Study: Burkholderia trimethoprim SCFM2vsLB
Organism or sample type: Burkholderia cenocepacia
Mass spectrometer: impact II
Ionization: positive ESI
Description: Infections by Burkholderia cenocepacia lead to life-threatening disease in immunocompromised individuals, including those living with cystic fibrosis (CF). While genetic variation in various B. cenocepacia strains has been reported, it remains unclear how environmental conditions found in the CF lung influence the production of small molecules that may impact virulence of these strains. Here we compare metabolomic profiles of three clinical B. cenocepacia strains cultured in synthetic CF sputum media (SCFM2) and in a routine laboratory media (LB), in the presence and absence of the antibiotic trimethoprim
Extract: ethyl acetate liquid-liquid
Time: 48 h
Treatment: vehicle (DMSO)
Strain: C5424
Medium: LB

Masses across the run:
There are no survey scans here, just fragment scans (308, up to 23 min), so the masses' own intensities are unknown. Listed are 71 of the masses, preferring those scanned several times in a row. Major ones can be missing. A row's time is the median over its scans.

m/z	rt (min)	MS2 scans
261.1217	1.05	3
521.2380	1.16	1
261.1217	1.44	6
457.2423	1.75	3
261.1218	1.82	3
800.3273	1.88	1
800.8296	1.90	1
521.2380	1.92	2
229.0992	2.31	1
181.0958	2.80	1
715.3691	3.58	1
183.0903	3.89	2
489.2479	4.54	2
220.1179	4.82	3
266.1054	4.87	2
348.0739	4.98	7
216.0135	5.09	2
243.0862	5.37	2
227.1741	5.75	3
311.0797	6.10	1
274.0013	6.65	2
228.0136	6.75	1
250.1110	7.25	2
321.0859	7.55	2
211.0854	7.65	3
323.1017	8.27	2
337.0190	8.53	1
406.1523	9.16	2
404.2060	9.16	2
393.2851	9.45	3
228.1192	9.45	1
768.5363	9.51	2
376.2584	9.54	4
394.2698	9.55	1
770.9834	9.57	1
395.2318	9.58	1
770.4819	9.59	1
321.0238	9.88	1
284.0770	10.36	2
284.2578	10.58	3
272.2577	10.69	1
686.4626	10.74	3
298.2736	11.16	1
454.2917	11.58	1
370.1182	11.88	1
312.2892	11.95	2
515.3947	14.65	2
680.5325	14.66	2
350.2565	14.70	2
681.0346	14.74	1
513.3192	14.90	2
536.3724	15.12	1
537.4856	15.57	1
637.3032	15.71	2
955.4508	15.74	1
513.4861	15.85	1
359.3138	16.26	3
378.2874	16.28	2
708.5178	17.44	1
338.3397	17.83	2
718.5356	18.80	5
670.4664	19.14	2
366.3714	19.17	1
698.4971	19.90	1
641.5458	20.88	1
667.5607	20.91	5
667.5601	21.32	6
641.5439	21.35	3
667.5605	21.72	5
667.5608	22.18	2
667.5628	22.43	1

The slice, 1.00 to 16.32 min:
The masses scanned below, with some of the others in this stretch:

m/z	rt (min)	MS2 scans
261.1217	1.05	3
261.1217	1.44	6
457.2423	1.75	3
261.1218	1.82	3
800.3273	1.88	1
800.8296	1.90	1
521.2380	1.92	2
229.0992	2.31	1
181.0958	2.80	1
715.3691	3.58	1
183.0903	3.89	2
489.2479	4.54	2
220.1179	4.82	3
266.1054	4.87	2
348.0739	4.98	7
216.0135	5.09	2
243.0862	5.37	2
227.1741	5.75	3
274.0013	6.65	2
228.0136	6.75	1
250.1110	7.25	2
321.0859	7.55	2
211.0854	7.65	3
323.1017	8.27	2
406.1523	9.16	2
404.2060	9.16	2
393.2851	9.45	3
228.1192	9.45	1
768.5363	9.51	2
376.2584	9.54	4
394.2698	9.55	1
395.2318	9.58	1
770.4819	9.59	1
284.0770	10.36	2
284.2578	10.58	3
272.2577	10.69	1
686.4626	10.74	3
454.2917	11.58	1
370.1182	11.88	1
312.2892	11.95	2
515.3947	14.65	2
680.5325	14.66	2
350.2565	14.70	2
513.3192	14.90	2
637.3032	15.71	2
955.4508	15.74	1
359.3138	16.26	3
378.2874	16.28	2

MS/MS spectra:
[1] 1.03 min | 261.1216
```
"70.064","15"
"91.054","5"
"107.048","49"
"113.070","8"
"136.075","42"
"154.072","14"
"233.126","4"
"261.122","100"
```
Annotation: [M+H]+ of C14H16N2O3. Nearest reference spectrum cyclo(tyrosyl-prolyl), O=C1C(Cc2ccc(O)cc2)N=C(O)C2CCCN12; the fit is partial, so an isomer is as likely.
Peak formulas, by exact mass:
m/z 70.064 C4H8N+
m/z 91.054 C7H7+
m/z 107.048 C7H7O+
m/z 113.070 C5H9N2O+
m/z 136.075 C8H10NO+
m/z 233.126 C13H17N2O2+ loss of CO
m/z 261.122 C14H17N2O3+ precursor

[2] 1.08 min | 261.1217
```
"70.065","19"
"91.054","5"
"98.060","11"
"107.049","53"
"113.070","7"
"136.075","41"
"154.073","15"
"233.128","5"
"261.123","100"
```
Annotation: cyclo(tyrosyl-prolyl), C14H16N2O3, [M+H]+, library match (level 2). SMILES C1(Cc2ccc(O)cc2)N=C(O)C2CCCN2C1=O Isomers are not excluded.
Peak formulas, by exact mass:
m/z 70.065 C4H8N+ pyrrolinium (proline/pyrrolidine immonium)
m/z 98.060 C5H8NO+
m/z 107.049 C7H7O+ hydroxybenzyl
m/z 113.070 C5H9N2O+
m/z 136.075 C8H10NO+ tyrosine immonium
m/z 233.128 C13H17N2O2+ loss of CO
m/z 261.123 C14H17N2O3+ precursor

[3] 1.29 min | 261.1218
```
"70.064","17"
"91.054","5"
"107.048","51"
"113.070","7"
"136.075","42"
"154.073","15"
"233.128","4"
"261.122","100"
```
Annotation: [M+H]+ of C14H16N2O3. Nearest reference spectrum cyclo(tyrosyl-prolyl), O=C1C(Cc2ccc(O)cc2)N=C(O)C2CCCN12; the fit is partial, so an isomer is as likely.
Peak formulas, by exact mass:
m/z 70.064 C4H8N+
m/z 91.054 C7H7+
m/z 107.048 C7H7O+
m/z 113.070 C5H9N2O+
m/z 136.075 C8H10NO+
m/z 233.128 C13H17N2O2+ loss of CO
m/z 261.122 C14H17N2O3+ precursor

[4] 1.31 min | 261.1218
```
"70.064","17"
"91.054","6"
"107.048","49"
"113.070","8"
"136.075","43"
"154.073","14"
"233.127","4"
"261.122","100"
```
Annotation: Tentative: cyclo(tyrosyl-prolyl) (C14H16N2O3, [M+H]+), O=C1C(Cc2ccc(O)cc2)N=C(O)C2CCCN12, or a close isomer.
Peak formulas, by exact mass:
m/z 70.064 C4H8N+
m/z 91.054 C7H7+
m/z 107.048 C7H7O+
m/z 113.070 C5H9N2O+
m/z 136.075 C8H10NO+
m/z 233.127 C13H17N2O2+ loss of CO
m/z 261.122 C14H17N2O3+ precursor

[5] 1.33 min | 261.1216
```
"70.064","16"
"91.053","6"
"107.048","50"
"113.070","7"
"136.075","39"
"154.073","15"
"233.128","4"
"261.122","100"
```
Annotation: [M+H]+ of C14H16N2O3. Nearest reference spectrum cyclo(tyrosyl-prolyl), C1CCN2C(=O)C(Cc3ccc(O)cc3)N=C(O)C12; the fit is partial, so an isomer is as likely.
Peak formulas, by exact mass:
m/z 70.064 C4H8N+
m/z 91.053 C7H7+
m/z 107.048 C7H7O+
m/z 113.070 C5H9N2O+
m/z 136.075 C8H10NO+
m/z 233.128 C13H17N2O2+ loss of CO
m/z 261.122 C14H17N2O3+ precursor

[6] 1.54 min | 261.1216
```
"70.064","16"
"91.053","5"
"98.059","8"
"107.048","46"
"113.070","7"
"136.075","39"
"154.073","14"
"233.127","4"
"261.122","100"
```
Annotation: Putatively cyclo(tyrosyl-prolyl) (C14H16N2O3, [M+H]+): N12CCCC1C(O)=NC(Cc1ccc(O)cc1)C2=O.
Peak formulas, by exact mass:
m/z 70.064 C4H8N+ pyrrolinium (proline/pyrrolidine immonium)
m/z 98.059 C5H8NO+
m/z 107.048 C7H7O+ hydroxybenzyl
m/z 113.070 C5H9N2O+
m/z 136.075 C8H10NO+ tyrosine immonium
m/z 233.127 C13H17N2O2+ loss of CO
m/z 261.122 C14H17N2O3+ precursor

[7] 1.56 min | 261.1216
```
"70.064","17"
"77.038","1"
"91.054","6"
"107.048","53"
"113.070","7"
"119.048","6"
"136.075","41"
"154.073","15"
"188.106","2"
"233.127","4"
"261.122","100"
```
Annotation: [M+H]+ of cyclo(tyrosyl-prolyl) (C14H16N2O3); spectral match. O=C1C(Cc2ccc(O)cc2)N=C(O)C2CCCN12.
Peak formulas, by exact mass:
m/z 70.064 C4H8N+ pyrrolinium (proline/pyrrolidine immonium)
m/z 91.054 C7H7+ benzyl/tropylium
m/z 107.048 C7H7O+ hydroxybenzyl
m/z 113.070 C5H9N2O+
m/z 119.048 C8H7O+
m/z 136.075 C8H10NO+ tyrosine immonium
m/z 188.106 C12H14NO+ loss of C2H3NO2
m/z 233.127 C13H17N2O2+ loss of CO
m/z 261.122 C14H17N2O3+ precursor

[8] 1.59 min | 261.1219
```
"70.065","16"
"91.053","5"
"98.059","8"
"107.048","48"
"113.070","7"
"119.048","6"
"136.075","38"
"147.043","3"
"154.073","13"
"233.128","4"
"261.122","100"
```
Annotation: [M+H]+ of cyclo(tyrosyl-prolyl) (C14H16N2O3); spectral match. O=C1C(Cc2ccc(O)cc2)N=C(O)C2CCCN12.
Peak formulas, by exact mass:
m/z 70.065 C4H8N+ pyrrolinium (proline/pyrrolidine immonium)
m/z 91.053 C7H7+ benzyl/tropylium
m/z 98.059 C5H8NO+
m/z 107.048 C7H7O+ hydroxybenzyl
m/z 113.070 C5H9N2O+
m/z 119.048 C8H7O+
m/z 136.075 C8H10NO+ tyrosine immonium
m/z 147.043 C9H7O2+
m/z 233.128 C13H17N2O2+ loss of CO
m/z 261.122 C14H17N2O3+ precursor

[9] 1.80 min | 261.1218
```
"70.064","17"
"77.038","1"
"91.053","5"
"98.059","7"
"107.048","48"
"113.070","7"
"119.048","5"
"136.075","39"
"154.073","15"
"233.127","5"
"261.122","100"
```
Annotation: C14H16N2O3, seen as [M+H]+. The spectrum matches cyclo(tyrosyl-prolyl), O=C1C(Cc2ccc(O)cc2)N=C(O)C2CCCN12 (MSI level 2).
Peak formulas, by exact mass:
m/z 70.064 C4H8N+ pyrrolinium (proline/pyrrolidine immonium)
m/z 91.053 C7H7+ benzyl/tropylium
m/z 98.059 C5H8NO+
m/z 107.048 C7H7O+ hydroxybenzyl
m/z 113.070 C5H9N2O+
m/z 119.048 C8H7O+
m/z 136.075 C8H10NO+ tyrosine immonium
m/z 233.127 C13H17N2O2+ loss of CO
m/z 261.122 C14H17N2O3+ precursor

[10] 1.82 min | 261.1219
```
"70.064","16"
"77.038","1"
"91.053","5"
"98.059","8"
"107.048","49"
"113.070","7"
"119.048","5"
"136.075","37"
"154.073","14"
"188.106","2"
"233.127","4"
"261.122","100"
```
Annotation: Putatively cyclo(tyrosyl-prolyl) (C14H16N2O3, [M+H]+): O=C1C(Cc2ccc(O)cc2)N=C(O)C2CCCN12.
Peak formulas, by exact mass:
m/z 70.064 C4H8N+ pyrrolinium (proline/pyrrolidine immonium)
m/z 91.053 C7H7+ benzyl/tropylium
m/z 98.059 C5H8NO+
m/z 107.048 C7H7O+ hydroxybenzyl
m/z 113.070 C5H9N2O+
m/z 119.048 C8H7O+
m/z 136.075 C8H10NO+ tyrosine immonium
m/z 188.106 C12H14NO+ loss of C2H3NO2
m/z 233.127 C13H17N2O2+ loss of CO
m/z 261.122 C14H17N2O3+ precursor

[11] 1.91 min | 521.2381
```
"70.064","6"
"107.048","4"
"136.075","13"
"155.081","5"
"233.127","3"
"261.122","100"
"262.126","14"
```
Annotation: Composition C28H33N4O6+; not identified further. Likely class: Carboxylic acids and derivatives.
Peak formulas, by exact mass:
m/z 70.064 C4H8N+
m/z 107.048 C7H7O+
m/z 136.075 C8H10NO+
m/z 155.081 C7H11N2O2+
m/z 261.122 C14H17N2O3+

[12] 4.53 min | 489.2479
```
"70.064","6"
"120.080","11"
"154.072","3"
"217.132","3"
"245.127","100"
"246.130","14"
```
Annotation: Composition C28H33N4O4+; not identified further.
Peak formulas, by exact mass:
m/z 70.064 C4H8N+
m/z 120.080 C8H10N+
m/z 245.127 C14H17N2O2+

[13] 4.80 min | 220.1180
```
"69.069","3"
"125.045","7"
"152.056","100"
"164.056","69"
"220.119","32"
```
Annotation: Likely formula C10H13N5O ([M+H]+, ion C10H14N5O+).
Structure candidates for C10H13N5O [M+H]+, most likely first:
8-oxo-isopentenyladenine, CC(C)=CCNc1ncnc2[nH]c(=O)[nH]c12 42%
6-(3-methylbut-2-enylimino)-3,5-dihydropurin-2-one, CC(C)=CCN=C1NC(=O)NC2=NC=NC21 18%
other 40%
Peak formulas, by exact mass:
m/z 125.045 C4H5N4O+ loss of C6H9N
m/z 152.056 C5H6N5O+ loss of C5H8
m/z 164.056 C6H6N5O+ loss of C4H8
m/z 220.119 C10H14N5O+ precursor

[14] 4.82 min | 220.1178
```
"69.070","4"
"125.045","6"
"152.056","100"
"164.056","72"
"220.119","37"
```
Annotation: Likely formula C10H13N5O ([M+H]+, ion C10H14N5O+).
Structure candidates for C10H13N5O [M+H]+, most likely first:
8-oxo-isopentenyladenine, CC(C)=CCNc1ncnc2[nH]c(=O)[nH]c12 42%
6-(3-methylbut-2-enylimino)-3,5-dihydropurin-2-one, CC(C)=CCN=C1NC(=O)NC2=NC=NC21 18%
other 40%
Peak formulas, by exact mass:
m/z 125.045 C4H5N4O+ loss of C6H9N
m/z 152.056 C5H6N5O+ loss of C5H8
m/z 164.056 C6H6N5O+ loss of C4H8
m/z 220.119 C10H14N5O+ precursor

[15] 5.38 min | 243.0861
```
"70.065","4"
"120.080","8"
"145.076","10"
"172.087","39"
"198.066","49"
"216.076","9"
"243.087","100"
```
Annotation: [M+H]+ of C12H10N4O2: lumichrome, Cc1cc2nc3[nH]c(=O)[nH]c(=O)c3nc2cc1C.
Structure candidates for C12H10N4O2 [M+H]+, most likely first:
lumichrome, Cc1cc2nc3[nH]c(=O)[nH]c(=O)c3nc2cc1C 92%
other 8%
Peak formulas, by exact mass:
m/z 145.076 C9H9N2+ loss of C3H2N2O2
m/z 172.087 C10H10N3+ loss of C2HNO2
m/z 198.066 C11H8N3O+ loss of CH3NO
m/z 216.076 C11H10N3O2+ loss of HCN
m/z 243.087 C12H11N4O2+ precursor

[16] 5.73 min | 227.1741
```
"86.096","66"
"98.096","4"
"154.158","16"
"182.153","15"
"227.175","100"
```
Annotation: Likely formula C12H22N2O2 ([M+H]+, ion C12H23N2O2+).
Structure candidates for C12H22N2O2 [M+H]+, most likely first:
Cyclo(L-leucyl-leucyl), CC(C)CC1NC(=O)C(CC(C)C)NC1=O 29%
other 71%
Peak formulas, by exact mass:
m/z 86.096 C5H12N+
m/z 98.096 C6H12N+
m/z 154.158 C10H20N+ loss of C2H3NO2
m/z 182.153 C11H20NO+ loss of CH3NO
m/z 227.175 C12H23N2O2+ precursor

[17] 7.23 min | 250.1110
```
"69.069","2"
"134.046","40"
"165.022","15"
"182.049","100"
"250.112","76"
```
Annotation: Likely formula C11H15N5S ([M+H]+, ion C11H16N5S+).
Structure candidates for C11H15N5S [M+H]+, most likely first:
N-(3-methylbut-2-enyl)-2-methylsulfanyl-7H-purin-6-amine, CSc1nc(NCC=C(C)C)c2[nH]cnc2n1 34%
other 66%
Peak formulas, by exact mass:
m/z 134.046 C5H4N5+
m/z 165.022 C6H5N4S+ loss of C5H11N
m/z 182.049 C6H8N5S+ loss of C5H8
m/z 250.112 C11H16N5S+ precursor

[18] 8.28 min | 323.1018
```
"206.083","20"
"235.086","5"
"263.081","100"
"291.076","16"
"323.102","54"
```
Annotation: Likely formula C18H14N2O4 ([M+H]+, ion C18H15N2O4+).
Peak formulas, by exact mass:
m/z 235.086 C15H11N2O+ loss of C3H4O3
m/z 263.081 C16H11N2O2+ loss of C2H4O2
m/z 291.076 C17H11N2O3+ loss of CH4O
m/z 323.102 C18H15N2O4+ precursor

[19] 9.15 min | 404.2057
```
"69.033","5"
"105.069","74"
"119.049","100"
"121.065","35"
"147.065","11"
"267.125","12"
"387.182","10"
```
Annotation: Likely formula C22H26O6 ([M+NH4]+, ion C22H30NO6+).
Structure candidates for C22H26O6 [M+NH4]+, most likely first:
Cc1ccc(C2OC3COC(c4ccc(C)cc4)OC3C(C(O)CO)O2)cc1 38%
Cc1ccc(C2OCC(C(O)C(O)C3COC(c4ccc(C)cc4)O3)O2)cc1 7%
Cc1ccccc1C1OC2COC(c3ccccc3C)OC2C(C(O)CO)O1 4%
Cc1ccc(C2OCC(C3OC(c4ccc(C)cc4)OC3C(O)CO)O2)cc1 4%
Cc1cccc(C2OC3COC(c4cccc(C)c4)OC3C(C(O)CO)O2)c1 3%
other 44%
Peak formulas, by exact mass:
m/z 69.033 C4H5O+
m/z 105.069 C8H9+
m/z 119.049 C8H7O+
m/z 121.065 C8H9O+
m/z 147.065 C6H11O4+
m/z 387.182 C22H27O6+ loss of NH3

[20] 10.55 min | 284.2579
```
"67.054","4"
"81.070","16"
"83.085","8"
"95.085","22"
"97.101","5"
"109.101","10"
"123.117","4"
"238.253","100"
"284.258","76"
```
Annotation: Likely formula C17H33NO2 ([M+H]+, ion C17H34NO2+).
Structure candidates for C17H33NO2 [M+H]+, most likely first:
CCCCCCCCCCCC1CCCC(C(=O)O)N1 (in silico) 9%
CCCCCCC=CCCCCCCCC(N)C(=O)O (in silico) 8%
5-dodecylpyrrolidine-2-carboxylic acid, CCCCCCCCCCCCC1CCC(C(=O)O)N1 8%
other 75%
Peak formulas, by exact mass:
m/z 81.070 C6H9+
m/z 83.085 C6H11+
m/z 95.085 C7H11+
m/z 97.101 C7H13+
m/z 109.101 C8H13+
m/z 238.253 C16H32N+ loss of CH2O2
m/z 284.258 C17H34NO2+ precursor

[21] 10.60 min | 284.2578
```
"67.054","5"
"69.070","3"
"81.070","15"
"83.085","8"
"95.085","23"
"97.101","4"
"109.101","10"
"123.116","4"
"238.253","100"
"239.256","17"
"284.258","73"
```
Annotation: Likely formula C17H33NO2 ([M+H]+, ion C17H34NO2+).
Structure candidates for C17H33NO2 [M+H]+, most likely first:
CCCCCCCCCCCC1CCCC(C(=O)O)N1 (in silico) 9%
CCCCCCC=CCCCCCCCC(N)C(=O)O (in silico) 8%
5-dodecylpyrrolidine-2-carboxylic acid, CCCCCCCCCCCCC1CCC(C(=O)O)N1 8%
other 75%
Peak formulas, by exact mass:
m/z 67.054 C5H7+
m/z 81.070 C6H9+
m/z 83.085 C6H11+
m/z 95.085 C7H11+
m/z 97.101 C7H13+
m/z 109.101 C8H13+
m/z 238.253 C16H32N+ loss of CH2O2
m/z 284.258 C17H34NO2+ precursor

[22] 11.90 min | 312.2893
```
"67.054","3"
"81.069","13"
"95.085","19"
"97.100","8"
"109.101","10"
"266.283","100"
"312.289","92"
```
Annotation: Likely formula C19H37NO2 ([M+H]+, ion C19H38NO2+). Likely class: Carboxylic acids and derivatives.
Peak formulas, by exact mass:
m/z 81.069 C6H9+
m/z 95.085 C7H11+
m/z 97.100 C7H13+
m/z 109.101 C8H13+
m/z 266.283 C18H36N+ loss of CH2O2
m/z 312.289 C19H38NO2+ precursor

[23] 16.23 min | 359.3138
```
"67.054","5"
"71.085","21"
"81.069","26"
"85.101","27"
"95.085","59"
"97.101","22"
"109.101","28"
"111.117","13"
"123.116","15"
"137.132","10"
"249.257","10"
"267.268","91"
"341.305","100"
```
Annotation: C21H42O4, [M+H]+: MG 18:0 or an isomer (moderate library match).
Peak formulas, by exact mass:
m/z 67.054 C5H7+
m/z 71.085 C5H11+
m/z 81.069 C6H9+
m/z 85.101 C6H13+
m/z 95.085 C7H11+
m/z 97.101 C7H13+
m/z 109.101 C8H13+
m/z 111.117 C8H15+
m/z 123.116 C9H15+
m/z 137.132 C10H17+
m/z 249.257 C18H33+
m/z 267.268 C18H35O+ loss of C3H8O3
m/z 341.305 C21H41O3+ loss of H2O

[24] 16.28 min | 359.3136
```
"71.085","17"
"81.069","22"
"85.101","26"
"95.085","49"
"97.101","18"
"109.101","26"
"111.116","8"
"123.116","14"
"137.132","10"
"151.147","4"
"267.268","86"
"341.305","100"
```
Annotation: Tentative: MG 18:0 (C21H42O4, [M+H]+). The spectrum gives chain length, not branching or attachment site.
Peak formulas, by exact mass:
m/z 71.085 C5H11+
m/z 81.069 C6H9+
m/z 85.101 C6H13+
m/z 95.085 C7H11+
m/z 97.101 C7H13+
m/z 109.101 C8H13+
m/z 111.116 C8H15+
m/z 123.116 C9H15+
m/z 137.132 C10H17+
m/z 151.147 C11H19+
m/z 267.268 C18H35O+ loss of C3H8O3
m/z 341.305 C21H41O3+ loss of H2O

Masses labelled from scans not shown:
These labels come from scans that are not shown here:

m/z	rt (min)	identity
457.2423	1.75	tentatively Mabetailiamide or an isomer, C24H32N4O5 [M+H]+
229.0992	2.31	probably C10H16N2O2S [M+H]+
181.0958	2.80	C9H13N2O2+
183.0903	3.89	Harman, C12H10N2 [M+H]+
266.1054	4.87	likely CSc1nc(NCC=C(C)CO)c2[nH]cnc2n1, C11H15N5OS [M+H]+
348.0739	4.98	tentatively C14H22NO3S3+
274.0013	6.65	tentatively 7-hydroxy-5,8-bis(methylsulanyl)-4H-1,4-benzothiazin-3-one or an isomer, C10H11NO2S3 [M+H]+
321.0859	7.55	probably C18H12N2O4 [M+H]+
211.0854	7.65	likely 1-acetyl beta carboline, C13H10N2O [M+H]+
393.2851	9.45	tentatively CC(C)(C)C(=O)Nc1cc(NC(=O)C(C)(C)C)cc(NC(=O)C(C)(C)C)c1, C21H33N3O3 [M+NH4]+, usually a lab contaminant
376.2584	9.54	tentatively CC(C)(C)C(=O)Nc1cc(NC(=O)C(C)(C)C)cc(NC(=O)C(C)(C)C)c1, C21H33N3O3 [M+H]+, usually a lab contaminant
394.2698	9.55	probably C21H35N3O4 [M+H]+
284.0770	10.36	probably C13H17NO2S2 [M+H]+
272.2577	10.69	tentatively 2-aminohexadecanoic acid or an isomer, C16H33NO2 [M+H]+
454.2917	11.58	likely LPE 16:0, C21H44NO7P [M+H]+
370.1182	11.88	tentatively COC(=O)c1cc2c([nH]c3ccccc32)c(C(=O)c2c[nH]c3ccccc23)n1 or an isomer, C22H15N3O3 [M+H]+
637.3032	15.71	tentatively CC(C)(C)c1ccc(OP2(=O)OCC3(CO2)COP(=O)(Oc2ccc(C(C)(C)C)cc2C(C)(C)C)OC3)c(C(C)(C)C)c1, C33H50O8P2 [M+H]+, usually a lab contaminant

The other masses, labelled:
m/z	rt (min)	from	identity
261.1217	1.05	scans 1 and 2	putatively cyclo(tyrosyl-prolyl), C14H16N2O3 [M+H]+
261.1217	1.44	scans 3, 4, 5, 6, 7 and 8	putatively cyclo(tyrosyl-prolyl), C14H16N2O3 [M+H]+
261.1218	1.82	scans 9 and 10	putatively cyclo(tyrosyl-prolyl), C14H16N2O3 [M+H]+
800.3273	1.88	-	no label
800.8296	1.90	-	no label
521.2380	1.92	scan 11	C28H33N4O6+
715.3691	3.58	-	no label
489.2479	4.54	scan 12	C28H33N4O4+
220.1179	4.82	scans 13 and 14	probably C10H13N5O [M+H]+
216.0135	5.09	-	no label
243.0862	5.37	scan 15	lumichrome, C12H10N4O2 [M+H]+
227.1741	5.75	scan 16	probably C12H22N2O2 [M+H]+
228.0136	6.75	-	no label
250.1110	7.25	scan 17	probably C11H15N5S [M+H]+
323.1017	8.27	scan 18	probably C18H14N2O4 [M+H]+
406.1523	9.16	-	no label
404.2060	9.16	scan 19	probably C22H26O6 [M+NH4]+
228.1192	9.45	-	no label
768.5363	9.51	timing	probably [2M+NH4]+ of the molecule that gives 376.2584 (C21H33N3O3), usually a lab contaminant
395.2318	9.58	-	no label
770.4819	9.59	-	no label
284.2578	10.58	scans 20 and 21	probably C17H33NO2 [M+H]+
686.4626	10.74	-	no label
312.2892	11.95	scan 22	probably C19H37NO2 [M+H]+
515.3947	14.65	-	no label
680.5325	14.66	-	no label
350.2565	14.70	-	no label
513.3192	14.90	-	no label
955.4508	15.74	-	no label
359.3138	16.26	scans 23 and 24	tentatively MG 18:0 or an isomer, C21H42O4 [M+H]+
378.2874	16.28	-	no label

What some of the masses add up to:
- At 9.54 min, 2 masses probably come from one molecule, tentatively CC(C)(C)C(=O)Nc1cc(NC(=O)C(C)(C)C)cc(NC(=O)C(C)(C)C)c1 (C21H33N3O3), usually a lab contaminant: 376.2584 [M+H]+ and 768.5363 [2M+NH4]+.